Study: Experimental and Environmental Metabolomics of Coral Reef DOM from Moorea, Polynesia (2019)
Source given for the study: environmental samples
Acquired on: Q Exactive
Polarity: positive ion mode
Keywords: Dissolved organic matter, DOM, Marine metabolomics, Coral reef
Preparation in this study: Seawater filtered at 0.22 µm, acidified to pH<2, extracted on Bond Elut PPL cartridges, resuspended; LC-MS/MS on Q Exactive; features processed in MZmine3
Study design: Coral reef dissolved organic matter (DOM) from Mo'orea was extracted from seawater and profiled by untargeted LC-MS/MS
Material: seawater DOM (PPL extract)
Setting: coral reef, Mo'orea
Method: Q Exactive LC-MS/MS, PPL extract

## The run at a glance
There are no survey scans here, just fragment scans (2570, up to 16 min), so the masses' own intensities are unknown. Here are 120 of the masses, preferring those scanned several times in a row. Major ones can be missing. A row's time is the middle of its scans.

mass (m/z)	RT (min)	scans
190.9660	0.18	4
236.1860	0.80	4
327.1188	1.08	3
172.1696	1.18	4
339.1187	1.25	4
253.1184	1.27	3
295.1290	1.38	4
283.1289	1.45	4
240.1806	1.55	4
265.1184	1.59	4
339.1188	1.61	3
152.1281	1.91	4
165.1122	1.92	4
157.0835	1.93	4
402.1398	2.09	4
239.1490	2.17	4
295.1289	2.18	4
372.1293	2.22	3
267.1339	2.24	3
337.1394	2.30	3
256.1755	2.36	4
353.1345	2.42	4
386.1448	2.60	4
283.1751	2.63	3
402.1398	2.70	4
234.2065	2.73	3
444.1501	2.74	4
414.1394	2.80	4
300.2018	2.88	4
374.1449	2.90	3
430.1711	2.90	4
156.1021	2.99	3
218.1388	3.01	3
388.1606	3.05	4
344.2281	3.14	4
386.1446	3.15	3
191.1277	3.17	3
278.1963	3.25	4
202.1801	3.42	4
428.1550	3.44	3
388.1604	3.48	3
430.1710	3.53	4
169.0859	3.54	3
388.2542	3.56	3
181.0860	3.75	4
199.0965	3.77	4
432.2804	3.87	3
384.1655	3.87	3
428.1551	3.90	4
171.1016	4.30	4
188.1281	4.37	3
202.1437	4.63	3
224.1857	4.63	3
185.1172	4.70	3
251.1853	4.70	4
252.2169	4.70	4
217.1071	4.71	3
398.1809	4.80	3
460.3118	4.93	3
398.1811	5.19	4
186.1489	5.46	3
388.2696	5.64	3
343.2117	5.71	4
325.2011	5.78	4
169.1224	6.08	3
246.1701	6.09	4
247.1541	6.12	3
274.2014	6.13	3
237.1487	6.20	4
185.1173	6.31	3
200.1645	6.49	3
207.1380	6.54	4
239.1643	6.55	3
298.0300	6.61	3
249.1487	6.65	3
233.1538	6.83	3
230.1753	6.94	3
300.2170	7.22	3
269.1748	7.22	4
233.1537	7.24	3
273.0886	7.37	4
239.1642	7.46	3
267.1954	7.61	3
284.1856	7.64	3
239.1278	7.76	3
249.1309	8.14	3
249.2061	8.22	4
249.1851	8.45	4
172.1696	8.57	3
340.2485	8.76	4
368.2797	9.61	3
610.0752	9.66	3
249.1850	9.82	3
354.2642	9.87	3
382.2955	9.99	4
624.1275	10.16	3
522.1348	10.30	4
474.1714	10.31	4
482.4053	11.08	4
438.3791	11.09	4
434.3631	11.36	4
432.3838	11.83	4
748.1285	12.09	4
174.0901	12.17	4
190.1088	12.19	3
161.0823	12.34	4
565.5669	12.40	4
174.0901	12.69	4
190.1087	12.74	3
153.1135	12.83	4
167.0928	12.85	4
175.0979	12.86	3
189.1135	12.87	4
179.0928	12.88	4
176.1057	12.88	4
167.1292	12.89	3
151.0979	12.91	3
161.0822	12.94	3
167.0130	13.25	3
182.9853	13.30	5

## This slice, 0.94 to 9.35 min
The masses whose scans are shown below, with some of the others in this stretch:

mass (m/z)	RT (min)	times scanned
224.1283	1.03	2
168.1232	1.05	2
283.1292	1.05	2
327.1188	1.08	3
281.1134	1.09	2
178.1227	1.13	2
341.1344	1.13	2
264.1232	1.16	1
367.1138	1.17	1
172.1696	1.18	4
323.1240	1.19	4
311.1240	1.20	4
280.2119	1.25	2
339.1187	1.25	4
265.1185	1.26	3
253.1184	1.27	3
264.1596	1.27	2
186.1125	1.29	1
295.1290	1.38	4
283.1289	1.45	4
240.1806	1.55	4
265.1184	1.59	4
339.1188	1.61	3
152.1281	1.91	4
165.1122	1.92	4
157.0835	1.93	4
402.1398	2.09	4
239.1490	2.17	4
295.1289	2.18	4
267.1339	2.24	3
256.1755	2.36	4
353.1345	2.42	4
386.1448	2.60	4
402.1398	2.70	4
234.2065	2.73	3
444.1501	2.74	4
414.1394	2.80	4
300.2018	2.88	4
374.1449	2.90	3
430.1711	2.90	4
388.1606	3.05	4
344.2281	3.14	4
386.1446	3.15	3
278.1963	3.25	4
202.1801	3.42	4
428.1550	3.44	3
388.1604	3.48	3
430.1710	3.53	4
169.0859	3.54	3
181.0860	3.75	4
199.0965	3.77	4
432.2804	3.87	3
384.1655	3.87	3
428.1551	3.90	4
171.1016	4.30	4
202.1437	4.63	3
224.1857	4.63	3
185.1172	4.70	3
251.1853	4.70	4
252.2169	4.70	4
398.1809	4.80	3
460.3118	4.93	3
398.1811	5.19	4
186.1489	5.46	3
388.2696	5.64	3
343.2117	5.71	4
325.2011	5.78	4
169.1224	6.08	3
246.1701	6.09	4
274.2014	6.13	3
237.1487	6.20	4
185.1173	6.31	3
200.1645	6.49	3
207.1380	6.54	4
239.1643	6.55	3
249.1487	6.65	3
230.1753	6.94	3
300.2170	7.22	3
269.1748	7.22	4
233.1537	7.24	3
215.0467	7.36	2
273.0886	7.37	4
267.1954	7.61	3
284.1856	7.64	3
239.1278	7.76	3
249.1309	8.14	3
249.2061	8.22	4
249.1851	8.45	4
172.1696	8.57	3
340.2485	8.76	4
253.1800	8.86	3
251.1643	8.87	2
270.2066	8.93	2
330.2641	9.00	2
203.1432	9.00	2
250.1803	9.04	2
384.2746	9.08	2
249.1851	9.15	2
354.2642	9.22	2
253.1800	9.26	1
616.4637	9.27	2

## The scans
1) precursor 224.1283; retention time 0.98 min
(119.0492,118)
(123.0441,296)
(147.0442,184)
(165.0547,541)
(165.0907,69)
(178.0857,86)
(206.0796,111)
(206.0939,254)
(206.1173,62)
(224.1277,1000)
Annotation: Composition C12H18NO3+; not identified further.
Fragment ions: m/z 224.1277 C12H18NO3+ (precursor) | m/z 206.1173 C12H16NO2+ (H2O lost) | m/z 206.0939 C12H14O3+• | m/z 178.0857 C10H12NO2+ (C2H6O lost) | m/z 165.0907 C10H13O2+ (C2H5NO lost) | m/z 165.0547 C9H9O3+ (C3H9N lost) | m/z 147.0442 C9H7O2+ | m/z 123.0441 C7H7O2+ | m/z 119.0492 C8H7O+

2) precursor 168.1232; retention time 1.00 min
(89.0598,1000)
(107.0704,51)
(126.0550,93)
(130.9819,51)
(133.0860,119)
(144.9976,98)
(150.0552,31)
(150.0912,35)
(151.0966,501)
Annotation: Likely Triethylene glycol, OCCOCCOCCO (C6H14O4, [M+NH4]+).
Fragment ions: m/z 151.0966 C6H15O4+ (NH3 lost) | m/z 133.0860 C6H13O3+ (H2O + NH3 lost) | m/z 107.0704 C4H11O3+ (*OCCOCCO) | m/z 89.0598 C4H9O2+ (*CCOCCO)
Candidates for C6H14O4 [M+NH4]+, with the chance of each: Triethylene glycol, OCCOCCOCCO, p=81% | other, p=19%

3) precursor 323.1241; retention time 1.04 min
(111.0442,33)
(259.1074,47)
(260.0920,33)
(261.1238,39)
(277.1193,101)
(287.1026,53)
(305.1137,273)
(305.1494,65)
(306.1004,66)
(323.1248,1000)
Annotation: Composition C15H19N2O6+; not identified further.
Fragment ions: m/z 323.1248 C15H19N2O6+ (precursor) | m/z 305.1137 C15H17N2O5+ (H2O lost) | m/z 287.1026 C15H15N2O4+ (2 H2O lost) | m/z 277.1193 C14H17N2O4+ (CH2O2 lost) | m/z 261.1238 C14H17N2O3+ (CH2O3 lost) | m/z 260.0920 C14H14NO4+ (CH5NO2 lost) | m/z 259.1074 C14H15N2O3+ (CH2O2 + H2O lost) | m/z 111.0442 C6H7O2+

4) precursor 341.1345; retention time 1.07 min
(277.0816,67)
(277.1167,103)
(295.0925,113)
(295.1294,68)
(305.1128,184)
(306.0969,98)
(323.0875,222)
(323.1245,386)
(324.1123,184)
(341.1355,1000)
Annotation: Composition C15H21N2O7+; not identified further.
Fragment ions: m/z 341.1355 C15H21N2O7+ (precursor) | m/z 323.1245 C15H19N2O6+ (H2O lost) | m/z 306.0969 C15H16NO6+ (H2O + NH3 lost) | m/z 305.1128 C15H17N2O5+ (2 H2O lost) | m/z 295.1294 C14H19N2O5+ (CH2O2 lost) | m/z 295.0925 C13H15N2O6+ (C2H6O lost) | m/z 277.0816 C13H13N2O5+

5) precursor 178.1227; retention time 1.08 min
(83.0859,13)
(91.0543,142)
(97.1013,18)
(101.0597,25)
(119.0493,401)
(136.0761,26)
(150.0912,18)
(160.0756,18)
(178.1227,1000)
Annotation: Composition C11H16NO+; not identified further.
Fragment ions: m/z 178.1227 C11H16NO+ (precursor) | m/z 150.0912 C9H12NO+ (C2H4 lost) | m/z 136.0761 C8H10NO+ (C3H6 lost) | m/z 119.0493 C8H7O+ (C3H9N lost) | m/z 97.1013 C7H13+ (C4H3NO lost) | m/z 91.0543 C7H7+ (C4H9NO lost)

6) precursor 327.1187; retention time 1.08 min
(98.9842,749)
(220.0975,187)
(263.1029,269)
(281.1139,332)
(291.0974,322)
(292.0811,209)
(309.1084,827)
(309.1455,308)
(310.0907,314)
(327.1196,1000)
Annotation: Composition C14H19N2O7+; not identified further.
Fragment ions: m/z 327.1196 C14H19N2O7+ (precursor) | m/z 309.1084 C14H17N2O6+ (H2O lost) | m/z 292.0811 C14H14NO6+ (H2O + NH3 lost) | m/z 291.0974 C14H15N2O5+ (2 H2O lost) | m/z 281.1139 C13H17N2O5+ (CH2O2 lost) | m/z 263.1029 C13H15N2O4+ (CH2O2 + H2O lost) | m/z 220.0975 C12H14NO3+

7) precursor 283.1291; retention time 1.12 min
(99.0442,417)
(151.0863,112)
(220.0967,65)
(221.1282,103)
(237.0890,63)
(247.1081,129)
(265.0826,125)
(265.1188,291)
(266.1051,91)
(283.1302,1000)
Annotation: Composition C13H19N2O5+; not identified further.
Fragment ions: m/z 283.1302 C13H19N2O5+ (precursor) | m/z 265.1188 C13H17N2O4+ (H2O lost) | m/z 247.1081 C13H15N2O3+ (2 H2O lost) | m/z 221.1282 C12H17N2O2+ (CH2O3 lost) | m/z 220.0967 C12H14NO3+ (CH5NO2 lost) | m/z 151.0863 C8H11N2O+ | m/z 99.0442 C5H7O2+

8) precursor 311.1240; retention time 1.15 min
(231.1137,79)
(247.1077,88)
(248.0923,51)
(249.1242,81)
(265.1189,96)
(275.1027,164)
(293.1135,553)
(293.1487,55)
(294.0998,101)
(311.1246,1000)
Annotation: Ion C14H19N2O6+, likely [M+H]+ of C14H18N2O6; structure open.
Fragment ions: m/z 311.1246 C14H19N2O6+ (precursor) | m/z 293.1135 C14H17N2O5+ (H2O lost) | m/z 275.1027 C14H15N2O4+ (2 H2O lost) | m/z 265.1189 C13H17N2O4+ (CH2O2 lost) | m/z 249.1242 C13H17N2O3+ (CH2O3 lost) | m/z 248.0923 C13H14NO4+ (CH5NO2 lost) | m/z 247.1077 C13H15N2O3+ (CH2O2 + H2O lost) | m/z 231.1137 C13H15N2O2+ (CH4O4 lost)

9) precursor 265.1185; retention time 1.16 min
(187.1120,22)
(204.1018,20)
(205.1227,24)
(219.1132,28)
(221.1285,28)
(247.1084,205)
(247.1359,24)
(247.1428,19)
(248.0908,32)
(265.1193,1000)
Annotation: Composition C13H17N2O4+; not identified further.
Fragment ions: m/z 265.1193 C13H17N2O4+ (precursor) | m/z 247.1084 C13H15N2O3+ (H2O lost) | m/z 221.1285 C12H17N2O2+ (CO2 lost) | m/z 219.1132 C12H15N2O2+ (CH2O2 lost) | m/z 204.1018 C12H14NO2+ (CH3NO2 lost)

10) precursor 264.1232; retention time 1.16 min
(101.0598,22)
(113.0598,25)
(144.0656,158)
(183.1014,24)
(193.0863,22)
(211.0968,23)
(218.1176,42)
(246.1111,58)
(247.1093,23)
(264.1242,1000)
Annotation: Composition C14H18NO4+; not identified further.
Fragment ions: m/z 264.1242 C14H18NO4+ (precursor) | m/z 218.1176 C13H16NO2+ (CH2O2 lost) | m/z 211.0968 C11H15O4+ (C3H3N lost) | m/z 193.0863 C11H13O3+ (C3H5NO lost) | m/z 183.1014 C10H15O3+ (C4H3NO lost) | m/z 144.0656 C6H10NO3+ | m/z 113.0598 C6H9O2+ | m/z 101.0598 C5H9O2+

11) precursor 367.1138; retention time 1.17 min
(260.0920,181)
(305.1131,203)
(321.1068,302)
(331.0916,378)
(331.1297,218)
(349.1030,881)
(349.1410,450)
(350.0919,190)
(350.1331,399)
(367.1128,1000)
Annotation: Composition C16H19N2O8+; not identified further.
Fragment ions: m/z 367.1128 C16H19N2O8+ (precursor) | m/z 349.1030 C16H17N2O7+ (H2O lost) | m/z 331.0916 C16H15N2O6+ (2 H2O lost) | m/z 305.1131 C15H17N2O5+ (CH2O3 lost) | m/z 260.0920 C14H14NO4+

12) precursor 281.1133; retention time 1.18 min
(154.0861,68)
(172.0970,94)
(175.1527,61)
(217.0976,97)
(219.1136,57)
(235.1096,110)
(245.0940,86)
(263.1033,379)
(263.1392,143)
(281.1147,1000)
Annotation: Composition C13H17N2O5+; not identified further.
Fragment ions: m/z 281.1147 C13H17N2O5+ (precursor) | m/z 263.1033 C13H15N2O4+ (H2O lost) | m/z 219.1136 C12H15N2O2+ (CH2O3 lost) | m/z 217.0976 C12H13N2O2+ (CH2O2 + H2O lost) | m/z 172.0970 C8H14NO3+ | m/z 154.0861 C8H12NO2+

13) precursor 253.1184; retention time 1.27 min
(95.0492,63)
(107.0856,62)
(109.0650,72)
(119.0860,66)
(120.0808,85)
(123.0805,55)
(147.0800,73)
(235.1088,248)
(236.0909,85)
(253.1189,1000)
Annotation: Composition C12H17N2O4+; not identified further.
Fragment ions: m/z 253.1189 C12H17N2O4+ (precursor) | m/z 236.0909 C12H14NO4+ (NH3 lost) | m/z 235.1088 C12H15N2O3+ (H2O lost) | m/z 147.0800 C10H11O+ | m/z 123.0805 C8H11O+ | m/z 120.0808 C8H10N+ | m/z 119.0860 C9H11+ | m/z 109.0650 C7H9O+ | m/z 107.0856 C8H11+ | m/z 95.0492 C6H7O+

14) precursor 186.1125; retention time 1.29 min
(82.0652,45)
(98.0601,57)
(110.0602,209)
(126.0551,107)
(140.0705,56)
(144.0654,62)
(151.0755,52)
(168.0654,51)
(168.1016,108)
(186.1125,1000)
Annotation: Ion C9H16NO3+, likely [M+H]+ of C9H15NO3; structure open.
Fragment ions: m/z 186.1125 C9H16NO3+ (precursor) | m/z 168.1016 C9H14NO2+ (H2O lost) | m/z 151.0755 C9H11O2+ (H2O + NH3 lost) | m/z 144.0654 C6H10NO3+ (C3H6 lost) | m/z 140.0705 C7H10NO2+ (C2H6O lost) | m/z 126.0551 C6H8NO2+ (C3H8O lost) | m/z 110.0602 C6H8NO+ (C3H8O2 lost) | m/z 98.0601 C5H8NO+ (C4H8O2 lost) | m/z 82.0652 C5H8N+

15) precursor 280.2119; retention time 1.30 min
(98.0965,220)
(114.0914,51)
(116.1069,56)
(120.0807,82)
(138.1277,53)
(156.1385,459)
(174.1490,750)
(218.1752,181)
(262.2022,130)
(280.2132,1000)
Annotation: Ion C13H30NO5+, likely [M+H]+ of C13H29NO5; structure open.
Fragment ions: m/z 280.2132 C13H30NO5+ (precursor) | m/z 262.2022 C13H28NO4+ (H2O lost) | m/z 218.1752 C11H24NO3+ (C2H6O2 lost) | m/z 174.1490 C9H20NO2+ | m/z 138.1277 C9H16N+ | m/z 120.0807 C8H10N+ | m/z 116.1069 C6H14NO+ | m/z 114.0914 C6H12NO+ | m/z 98.0965 C6H12N+

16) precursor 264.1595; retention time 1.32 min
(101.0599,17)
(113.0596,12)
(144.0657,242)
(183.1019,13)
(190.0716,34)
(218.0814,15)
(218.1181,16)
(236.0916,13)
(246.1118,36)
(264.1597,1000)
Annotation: Composition C15H22NO3+; not identified further.
Fragment ions: m/z 264.1597 C15H22NO3+ (precursor) | m/z 218.1181 C13H16NO2+ (C2H6O lost) | m/z 183.1019 C10H15O3+ (C5H7N lost) | m/z 144.0657 C6H10NO3+ | m/z 113.0596 C6H9O2+ | m/z 101.0599 C5H9O2+

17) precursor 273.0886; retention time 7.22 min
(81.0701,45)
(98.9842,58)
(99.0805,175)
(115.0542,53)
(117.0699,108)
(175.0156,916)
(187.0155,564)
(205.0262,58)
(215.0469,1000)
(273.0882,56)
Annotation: Tentative composition C12H18O5P+.
Fragment ions: m/z 273.0882 C12H18O5P+ (precursor) | m/z 215.0469 C9H12O4P+ (C3H6O lost) | m/z 205.0262 C7H10O5P+ (C5H8 lost) | m/z 187.0155 C7H8O4P+ (C5H10O lost) | m/z 175.0156 C6H8O4P+ (C6H10O lost) | m/z 117.0699 C9H9+ | m/z 115.0542 C9H7+ | m/z 99.0805 C6H11O+ | m/z 98.9842 H4O4P+ | m/z 81.0701 C6H9+

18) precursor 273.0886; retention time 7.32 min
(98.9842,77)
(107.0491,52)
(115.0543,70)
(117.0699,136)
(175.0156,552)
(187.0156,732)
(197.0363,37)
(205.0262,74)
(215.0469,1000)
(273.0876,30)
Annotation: Tentative composition C12H18O5P+.
Fragment ions: m/z 273.0876 C12H18O5P+ (precursor) | m/z 215.0469 C9H12O4P+ (C3H6O lost) | m/z 205.0262 C7H10O5P+ (C5H8 lost) | m/z 187.0156 C7H8O4P+ (C5H10O lost) | m/z 175.0156 C6H8O4P+ (C6H10O lost) | m/z 117.0699 C9H9+ | m/z 115.0543 C9H7+ | m/z 107.0491 C7H7O+ | m/z 98.9842 H4O4P+

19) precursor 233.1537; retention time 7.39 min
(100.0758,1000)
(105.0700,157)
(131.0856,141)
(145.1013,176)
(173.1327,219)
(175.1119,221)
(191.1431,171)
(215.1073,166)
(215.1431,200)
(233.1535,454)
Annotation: Composition C15H21O2+; not identified further.
Fragment ions: m/z 233.1535 C15H21O2+ (precursor) | m/z 215.1431 C15H19O+ (H2O lost) | m/z 191.1431 C13H19O+ (C2H2O lost) | m/z 175.1119 C12H15O+ (C3H6O lost) | m/z 173.1327 C13H17+ (C2H4O2 lost) | m/z 145.1013 C11H13+ (C4H8O2 lost) | m/z 131.0856 C10H11+ | m/z 105.0700 C8H9+

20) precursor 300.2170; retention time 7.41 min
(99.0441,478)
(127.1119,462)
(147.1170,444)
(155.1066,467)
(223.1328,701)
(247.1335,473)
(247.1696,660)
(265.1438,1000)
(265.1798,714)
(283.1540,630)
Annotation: Ion C16H30NO4+, likely [M+NH4]+ of C16H26O4; structure open.
Fragment ions: m/z 265.1798 C16H25O3+ (H2O + NH3 lost) | m/z 247.1696 C16H23O2+ (2 H2O + NH3 lost) | m/z 223.1328 C13H19O3+ | m/z 155.1066 C9H15O2+ | m/z 147.1170 C11H15+ | m/z 127.1119 C8H15O+ | m/z 99.0441 C5H7O2+

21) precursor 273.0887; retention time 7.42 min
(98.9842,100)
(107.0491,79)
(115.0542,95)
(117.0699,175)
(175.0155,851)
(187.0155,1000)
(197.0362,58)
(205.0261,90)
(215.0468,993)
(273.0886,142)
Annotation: Tentative composition C12H18O5P+.
Fragment ions: m/z 273.0886 C12H18O5P+ (precursor) | m/z 215.0468 C9H12O4P+ (C3H6O lost) | m/z 205.0261 C7H10O5P+ (C5H8 lost) | m/z 197.0362 C9H10O3P+ (C3H8O2 lost) | m/z 187.0155 C7H8O4P+ (C5H10O lost) | m/z 175.0155 C6H8O4P+ (C6H10O lost) | m/z 117.0699 C9H9+ | m/z 115.0542 C9H7+ | m/z 107.0491 C7H7O+ | m/z 98.9842 H4O4P+

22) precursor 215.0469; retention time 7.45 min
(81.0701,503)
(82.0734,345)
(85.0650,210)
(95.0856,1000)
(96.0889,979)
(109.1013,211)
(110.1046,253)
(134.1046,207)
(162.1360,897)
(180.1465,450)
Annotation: Composition C9H12O4P+; not identified further. This scan alone may not settle the call. Some main peaks are unassigned, so the spectrum may be mixed.

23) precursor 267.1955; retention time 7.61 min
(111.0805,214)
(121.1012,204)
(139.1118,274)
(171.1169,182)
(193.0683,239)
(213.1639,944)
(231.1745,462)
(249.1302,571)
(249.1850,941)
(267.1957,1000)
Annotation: Ion C16H27O3+, likely [M+H]+ of C16H26O3; structure open.
Fragment ions: m/z 267.1957 C16H27O3+ (precursor) | m/z 249.1850 C16H25O2+ (H2O lost) | m/z 231.1745 C16H23O+ (2 H2O lost) | m/z 213.1639 C16H21+ (3 H2O lost) | m/z 171.1169 C13H15+ | m/z 139.1118 C9H15O+ | m/z 111.0805 C7H11O+

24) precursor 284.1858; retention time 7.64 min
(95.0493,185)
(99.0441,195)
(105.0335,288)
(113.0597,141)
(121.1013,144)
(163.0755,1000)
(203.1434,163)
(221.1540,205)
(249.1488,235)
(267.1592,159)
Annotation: Ion C15H26NO4+, likely [M+NH4]+ of C15H22O4; structure open.
Fragment ions: m/z 267.1592 C15H23O4+ (NH3 lost) | m/z 249.1488 C15H21O3+ (H2O + NH3 lost) | m/z 221.1540 C14H21O2+ (CH5NO2 lost) | m/z 203.1434 C14H19O+ | m/z 113.0597 C6H9O2+ | m/z 105.0335 C7H5O+ | m/z 99.0441 C5H7O2+ | m/z 95.0493 C6H7O+

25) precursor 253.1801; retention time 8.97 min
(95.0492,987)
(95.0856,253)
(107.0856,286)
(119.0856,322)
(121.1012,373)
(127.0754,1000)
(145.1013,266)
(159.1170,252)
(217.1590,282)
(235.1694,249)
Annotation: Composition C15H25O3+; not identified further.
Fragment ions: m/z 235.1694 C15H23O2+ (H2O lost) | m/z 217.1590 C15H21O+ (2 H2O lost) | m/z 159.1170 C12H15+ | m/z 127.0754 C7H11O2+ | m/z 119.0856 C9H11+ | m/z 107.0856 C8H11+ | m/z 95.0856 C7H11+ | m/z 95.0492 C6H7O+

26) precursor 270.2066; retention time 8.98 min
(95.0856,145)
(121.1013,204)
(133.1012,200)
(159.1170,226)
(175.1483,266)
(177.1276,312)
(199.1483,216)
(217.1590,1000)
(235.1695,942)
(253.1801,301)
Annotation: Ion C15H28NO3+, likely [M+NH4]+ of C15H24O3; structure open.
Fragment ions: m/z 253.1801 C15H25O3+ (NH3 lost) | m/z 235.1695 C15H23O2+ (H2O + NH3 lost) | m/z 217.1590 C15H21O+ (2 H2O + NH3 lost) | m/z 199.1483 C15H19+ | m/z 177.1276 C12H17O+ | m/z 175.1483 C13H19+ | m/z 159.1170 C12H15+ | m/z 133.1012 C10H13+ | m/z 95.0856 C7H11+

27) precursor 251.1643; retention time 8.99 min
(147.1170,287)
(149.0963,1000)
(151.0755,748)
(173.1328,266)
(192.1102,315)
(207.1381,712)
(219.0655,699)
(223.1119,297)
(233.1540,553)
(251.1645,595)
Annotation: Composition C15H23O3+; not identified further.
Fragment ions: m/z 251.1645 C15H23O3+ (precursor) | m/z 233.1540 C15H21O2+ (H2O lost) | m/z 207.1381 C13H19O2+ (C2H4O lost) | m/z 173.1328 C13H17+ (C2H6O3 lost) | m/z 151.0755 C9H11O2+ | m/z 149.0963 C10H13O+ | m/z 147.1170 C11H15+

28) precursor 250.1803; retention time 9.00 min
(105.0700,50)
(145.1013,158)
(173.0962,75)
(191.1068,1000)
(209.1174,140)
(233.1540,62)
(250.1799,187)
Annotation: Composition C15H24NO2+; not identified further.
Fragment ions: m/z 250.1799 C15H24NO2+ (precursor) | m/z 233.1540 C15H21O2+ (NH3 lost) | m/z 191.1068 C12H15O2+ (C3H9N lost) | m/z 173.0962 C12H13O+ | m/z 145.1013 C11H13+ | m/z 105.0700 C8H9+

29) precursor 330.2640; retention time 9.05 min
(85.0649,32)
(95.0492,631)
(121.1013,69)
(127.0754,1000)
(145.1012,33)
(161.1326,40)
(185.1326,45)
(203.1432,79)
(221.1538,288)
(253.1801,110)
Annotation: Ion C18H36NO4+, likely [M+NH4]+ of C18H32O4; structure open.
Fragment ions: m/z 253.1801 C15H25O3+ | m/z 161.1326 C12H17+ | m/z 127.0754 C7H11O2+ | m/z 95.0492 C6H7O+

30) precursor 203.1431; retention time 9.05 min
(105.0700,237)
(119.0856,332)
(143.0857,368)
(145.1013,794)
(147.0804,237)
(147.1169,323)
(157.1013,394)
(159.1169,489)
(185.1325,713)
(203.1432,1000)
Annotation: Composition C14H19O+; not identified further.
Fragment ions: m/z 203.1432 C14H19O+ (precursor) | m/z 185.1325 C14H17+ (H2O lost) | m/z 159.1169 C12H15+ (C2H4O lost) | m/z 157.1013 C12H13+ (C2H6O lost) | m/z 147.1169 C11H15+ (C3H4O lost) | m/z 147.0804 C10H11O+ (C4H8 lost) | m/z 145.1013 C11H13+ (C3H6O lost) | m/z 143.0857 C11H11+ (C3H8O lost) | m/z 119.0856 C9H11+ (C5H8O lost) | m/z 105.0700 C8H9+ (C6H10O lost)

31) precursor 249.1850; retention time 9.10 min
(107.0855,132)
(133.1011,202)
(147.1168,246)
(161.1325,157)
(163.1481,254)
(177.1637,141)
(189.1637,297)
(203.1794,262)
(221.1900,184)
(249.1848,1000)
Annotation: Composition C16H25O2+; not identified further.
Fragment ions: m/z 249.1848 C16H25O2+ (precursor) | m/z 221.1900 C15H25O+ (CO lost) | m/z 203.1794 C15H23+ (CH2O2 lost) | m/z 189.1637 C14H21+ (C2H4O2 lost) | m/z 177.1637 C13H21+ (C3H4O2 lost) | m/z 163.1481 C12H19+ (C4H6O2 lost) | m/z 161.1325 C12H17+ (C4H8O2 lost) | m/z 147.1168 C11H15+ | m/z 133.1011 C10H13+ | m/z 107.0855 C8H11+

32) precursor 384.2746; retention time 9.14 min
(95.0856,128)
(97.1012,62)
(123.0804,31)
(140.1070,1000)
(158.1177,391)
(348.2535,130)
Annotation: Ion C21H38NO5+, likely [M+H]+ of C21H37NO5; structure open.
Fragment ions: m/z 348.2535 C21H34NO3+ (2 H2O lost) | m/z 158.1177 C8H16NO2+ | m/z 140.1070 C8H14NO+ | m/z 97.1012 C7H13+ | m/z 95.0856 C7H11+
Candidates for C21H37NO5 [M+H]+, with the chance of each: O=C(O)CCCCCCCCCCCC(=O)NCC1CCC(C(=O)O)CC1 (in silico), p=12% | other, p=88%

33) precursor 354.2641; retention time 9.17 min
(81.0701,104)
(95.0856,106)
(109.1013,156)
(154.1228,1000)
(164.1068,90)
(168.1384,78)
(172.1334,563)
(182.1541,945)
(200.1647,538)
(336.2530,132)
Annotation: Composition C20H36NO4+; not identified further.
Fragment ions: m/z 336.2530 C20H34NO3+ (H2O lost) | m/z 200.1647 C11H22NO2+ | m/z 182.1541 C11H20NO+ | m/z 172.1334 C9H18NO2+ | m/z 168.1384 C10H18NO+ | m/z 164.1068 C10H14NO+ | m/z 154.1228 C9H16NO+ | m/z 109.1013 C8H13+ | m/z 95.0856 C7H11+ | m/z 81.0701 C6H9+

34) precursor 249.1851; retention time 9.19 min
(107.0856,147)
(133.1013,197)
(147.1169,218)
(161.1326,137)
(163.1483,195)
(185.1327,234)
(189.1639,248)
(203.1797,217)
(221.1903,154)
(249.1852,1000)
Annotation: Composition C16H25O2+; not identified further.
Fragment ions: m/z 249.1852 C16H25O2+ (precursor) | m/z 221.1903 C15H25O+ (CO lost) | m/z 203.1797 C15H23+ (CH2O2 lost) | m/z 189.1639 C14H21+ (C2H4O2 lost) | m/z 185.1327 C14H17+ | m/z 163.1483 C12H19+ (C4H6O2 lost) | m/z 161.1326 C12H17+ (C4H8O2 lost) | m/z 147.1169 C11H15+ | m/z 133.1013 C10H13+ | m/z 107.0856 C8H11+

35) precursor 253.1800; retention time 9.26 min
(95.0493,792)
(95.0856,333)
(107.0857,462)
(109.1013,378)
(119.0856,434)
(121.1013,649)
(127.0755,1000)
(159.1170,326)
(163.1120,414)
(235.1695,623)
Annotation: Ion C15H25O3+, likely [M+H]+ of C15H24O3; structure open.
Fragment ions: m/z 235.1695 C15H23O2+ (H2O lost) | m/z 163.1120 C11H15O+ (C4H10O2 lost) | m/z 159.1170 C12H15+ | m/z 127.0755 C7H11O2+ | m/z 119.0856 C9H11+ | m/z 109.1013 C8H13+ | m/z 107.0857 C8H11+ | m/z 95.0856 C7H11+ | m/z 95.0493 C6H7O+

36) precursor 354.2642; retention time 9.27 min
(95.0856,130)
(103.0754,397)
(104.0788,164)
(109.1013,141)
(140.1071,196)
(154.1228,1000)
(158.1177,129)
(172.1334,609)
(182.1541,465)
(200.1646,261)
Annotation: Composition C20H36NO4+; not identified further.
Fragment ions: m/z 200.1646 C11H22NO2+ | m/z 182.1541 C11H20NO+ | m/z 172.1334 C9H18NO2+ | m/z 158.1177 C8H16NO2+ | m/z 154.1228 C9H16NO+ | m/z 140.1071 C8H14NO+ | m/z 109.1013 C8H13+ | m/z 103.0754 C5H11O2+ | m/z 95.0856 C7H11+

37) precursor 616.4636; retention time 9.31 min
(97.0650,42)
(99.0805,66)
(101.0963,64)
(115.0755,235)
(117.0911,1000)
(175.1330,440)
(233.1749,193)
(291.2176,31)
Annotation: [M+NH4]+ of C30H62O11: PPG (10), CC(O)COC(C)COC(C)COC(C)COC(C)COC(C)COC(C)COC(C)COC(C)COC(C)CO, or an isomer much like it.
Fragment ions: m/z 233.1749 C12H25O4+ | m/z 175.1330 C9H19O3+ | m/z 117.0911 C6H13O2+ | m/z 115.0755 C6H11O2+ | m/z 101.0963 C6H13O+ | m/z 99.0805 C6H11O+ | m/z 97.0650 C6H9O+
Candidates for C30H62O11 [M+NH4]+, with the chance of each: PPG (10), CC(O)COC(C)COC(C)COC(C)COC(C)COC(C)COC(C)COC(C)COC(C)COC(C)CO, p=48% | CC(O)COC(C)COC(C)COC(C)COC(C)COCC(C)OCC(C)OCC(C)OCC(C)OCC(C)O, p=10% | other, p=42%

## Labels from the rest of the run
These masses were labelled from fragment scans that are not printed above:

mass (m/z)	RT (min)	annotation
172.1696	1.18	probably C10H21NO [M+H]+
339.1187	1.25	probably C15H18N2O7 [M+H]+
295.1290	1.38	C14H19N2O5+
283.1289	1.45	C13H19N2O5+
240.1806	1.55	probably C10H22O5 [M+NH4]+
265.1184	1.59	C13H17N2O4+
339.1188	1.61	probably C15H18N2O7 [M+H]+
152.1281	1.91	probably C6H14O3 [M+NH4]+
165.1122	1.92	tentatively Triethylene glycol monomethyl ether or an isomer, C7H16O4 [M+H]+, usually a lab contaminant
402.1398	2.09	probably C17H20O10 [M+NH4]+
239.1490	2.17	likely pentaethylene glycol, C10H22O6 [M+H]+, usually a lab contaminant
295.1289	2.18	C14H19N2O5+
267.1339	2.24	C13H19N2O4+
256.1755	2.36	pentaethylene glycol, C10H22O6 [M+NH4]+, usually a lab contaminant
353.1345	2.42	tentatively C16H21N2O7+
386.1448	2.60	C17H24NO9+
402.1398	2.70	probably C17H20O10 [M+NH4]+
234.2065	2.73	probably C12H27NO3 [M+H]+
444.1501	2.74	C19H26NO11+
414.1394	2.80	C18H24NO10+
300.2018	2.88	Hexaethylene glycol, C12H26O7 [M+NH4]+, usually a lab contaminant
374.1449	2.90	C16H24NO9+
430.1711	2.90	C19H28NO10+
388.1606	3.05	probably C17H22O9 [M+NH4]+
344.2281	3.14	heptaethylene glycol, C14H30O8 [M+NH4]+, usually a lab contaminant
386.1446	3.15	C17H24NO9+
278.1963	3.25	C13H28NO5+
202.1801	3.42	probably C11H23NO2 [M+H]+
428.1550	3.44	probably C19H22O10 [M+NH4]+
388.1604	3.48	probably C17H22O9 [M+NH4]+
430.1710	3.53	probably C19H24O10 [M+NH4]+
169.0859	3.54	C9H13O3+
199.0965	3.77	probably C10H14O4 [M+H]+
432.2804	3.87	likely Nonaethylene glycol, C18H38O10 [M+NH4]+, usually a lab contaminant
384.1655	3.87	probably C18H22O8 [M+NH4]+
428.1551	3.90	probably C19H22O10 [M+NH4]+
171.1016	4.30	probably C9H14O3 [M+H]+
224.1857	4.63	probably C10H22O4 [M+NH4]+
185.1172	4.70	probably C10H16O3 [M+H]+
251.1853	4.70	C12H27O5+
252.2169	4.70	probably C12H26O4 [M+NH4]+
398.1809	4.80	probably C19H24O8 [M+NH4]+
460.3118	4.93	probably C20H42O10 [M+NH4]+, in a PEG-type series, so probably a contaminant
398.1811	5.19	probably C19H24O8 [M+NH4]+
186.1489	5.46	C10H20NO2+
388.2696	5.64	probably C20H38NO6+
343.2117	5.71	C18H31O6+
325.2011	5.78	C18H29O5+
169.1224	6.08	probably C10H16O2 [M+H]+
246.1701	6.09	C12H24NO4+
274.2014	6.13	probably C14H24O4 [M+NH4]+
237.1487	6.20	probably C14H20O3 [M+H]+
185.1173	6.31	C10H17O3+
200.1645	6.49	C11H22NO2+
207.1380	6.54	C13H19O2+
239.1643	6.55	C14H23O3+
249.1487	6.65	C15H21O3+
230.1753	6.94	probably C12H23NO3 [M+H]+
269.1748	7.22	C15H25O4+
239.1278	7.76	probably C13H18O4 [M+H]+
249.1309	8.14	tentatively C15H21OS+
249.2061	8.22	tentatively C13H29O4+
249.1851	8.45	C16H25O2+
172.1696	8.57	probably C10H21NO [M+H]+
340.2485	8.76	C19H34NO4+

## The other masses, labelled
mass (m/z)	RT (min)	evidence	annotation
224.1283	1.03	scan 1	C12H18NO3+
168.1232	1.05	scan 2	likely Triethylene glycol, C6H14O4 [M+NH4]+, usually a lab contaminant
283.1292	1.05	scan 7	C13H19N2O5+
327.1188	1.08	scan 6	C14H19N2O7+
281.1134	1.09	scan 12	C13H17N2O5+
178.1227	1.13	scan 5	C11H16NO+
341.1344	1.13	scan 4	C15H21N2O7+
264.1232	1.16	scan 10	C14H18NO4+
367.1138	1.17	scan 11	C16H19N2O8+
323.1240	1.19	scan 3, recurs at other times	C15H19N2O6+ (perhaps background, or a peak's tail)
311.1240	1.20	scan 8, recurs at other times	probably C14H18N2O6 [M+H]+ (perhaps background, or a peak's tail)
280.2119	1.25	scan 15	probably C13H29NO5 [M+H]+
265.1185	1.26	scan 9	C13H17N2O4+
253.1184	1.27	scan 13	C12H17N2O4+
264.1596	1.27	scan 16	C15H22NO3+
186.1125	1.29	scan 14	probably C9H15NO3 [M+H]+
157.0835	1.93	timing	probably [M+Na]+ of the molecule that gives 152.1281 (C6H14O3)
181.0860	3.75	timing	probably [M+H-H2O]+ of the molecule that gives 199.0965 (C10H14O4)
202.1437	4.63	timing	probably [M+NH4]+ of the molecule that gives 185.1172 (C10H16O3)
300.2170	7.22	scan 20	probably C16H26O4 [M+NH4]+
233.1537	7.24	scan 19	C15H21O2+
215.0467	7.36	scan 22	probably C9H12O4P+ (the spectrum may be mixed)
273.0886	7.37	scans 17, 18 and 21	tentatively C12H18O5P+
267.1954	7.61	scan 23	probably C16H26O3 [M+H]+
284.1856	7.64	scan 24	probably C15H22O4 [M+NH4]+
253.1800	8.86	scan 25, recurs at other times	C15H25O3+ (perhaps background, or a peak's tail)
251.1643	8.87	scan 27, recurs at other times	C15H23O3+ (perhaps background, or a peak's tail)
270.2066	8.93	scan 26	probably C15H24O3 [M+NH4]+
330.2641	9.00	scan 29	probably C18H32O4 [M+NH4]+
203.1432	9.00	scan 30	C14H19O+
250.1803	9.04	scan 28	C15H24NO2+
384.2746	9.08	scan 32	probably C21H37NO5 [M+H]+
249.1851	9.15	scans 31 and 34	C16H25O2+
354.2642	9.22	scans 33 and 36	C20H36NO4+
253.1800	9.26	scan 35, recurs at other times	probably C15H24O3 [M+H]+ (perhaps background, or a peak's tail)
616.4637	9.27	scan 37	PPG (10) or an isomer, C30H62O11 [M+NH4]+, usually a lab contaminant

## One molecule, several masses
- At 1.91 min, 2 masses probably come from one molecule, C6H14O3: 152.1281 [M+NH4]+ and 157.0835 [M+Na]+.
- At 3.77 min, 2 masses probably come from one molecule, C10H14O4: 199.0965 [M+H]+ and 181.0860 [M+H-H2O]+.
- At 4.70 min, 2 masses probably come from one molecule, C10H16O3: 185.1172 [M+H]+ and 202.1437 [M+NH4]+.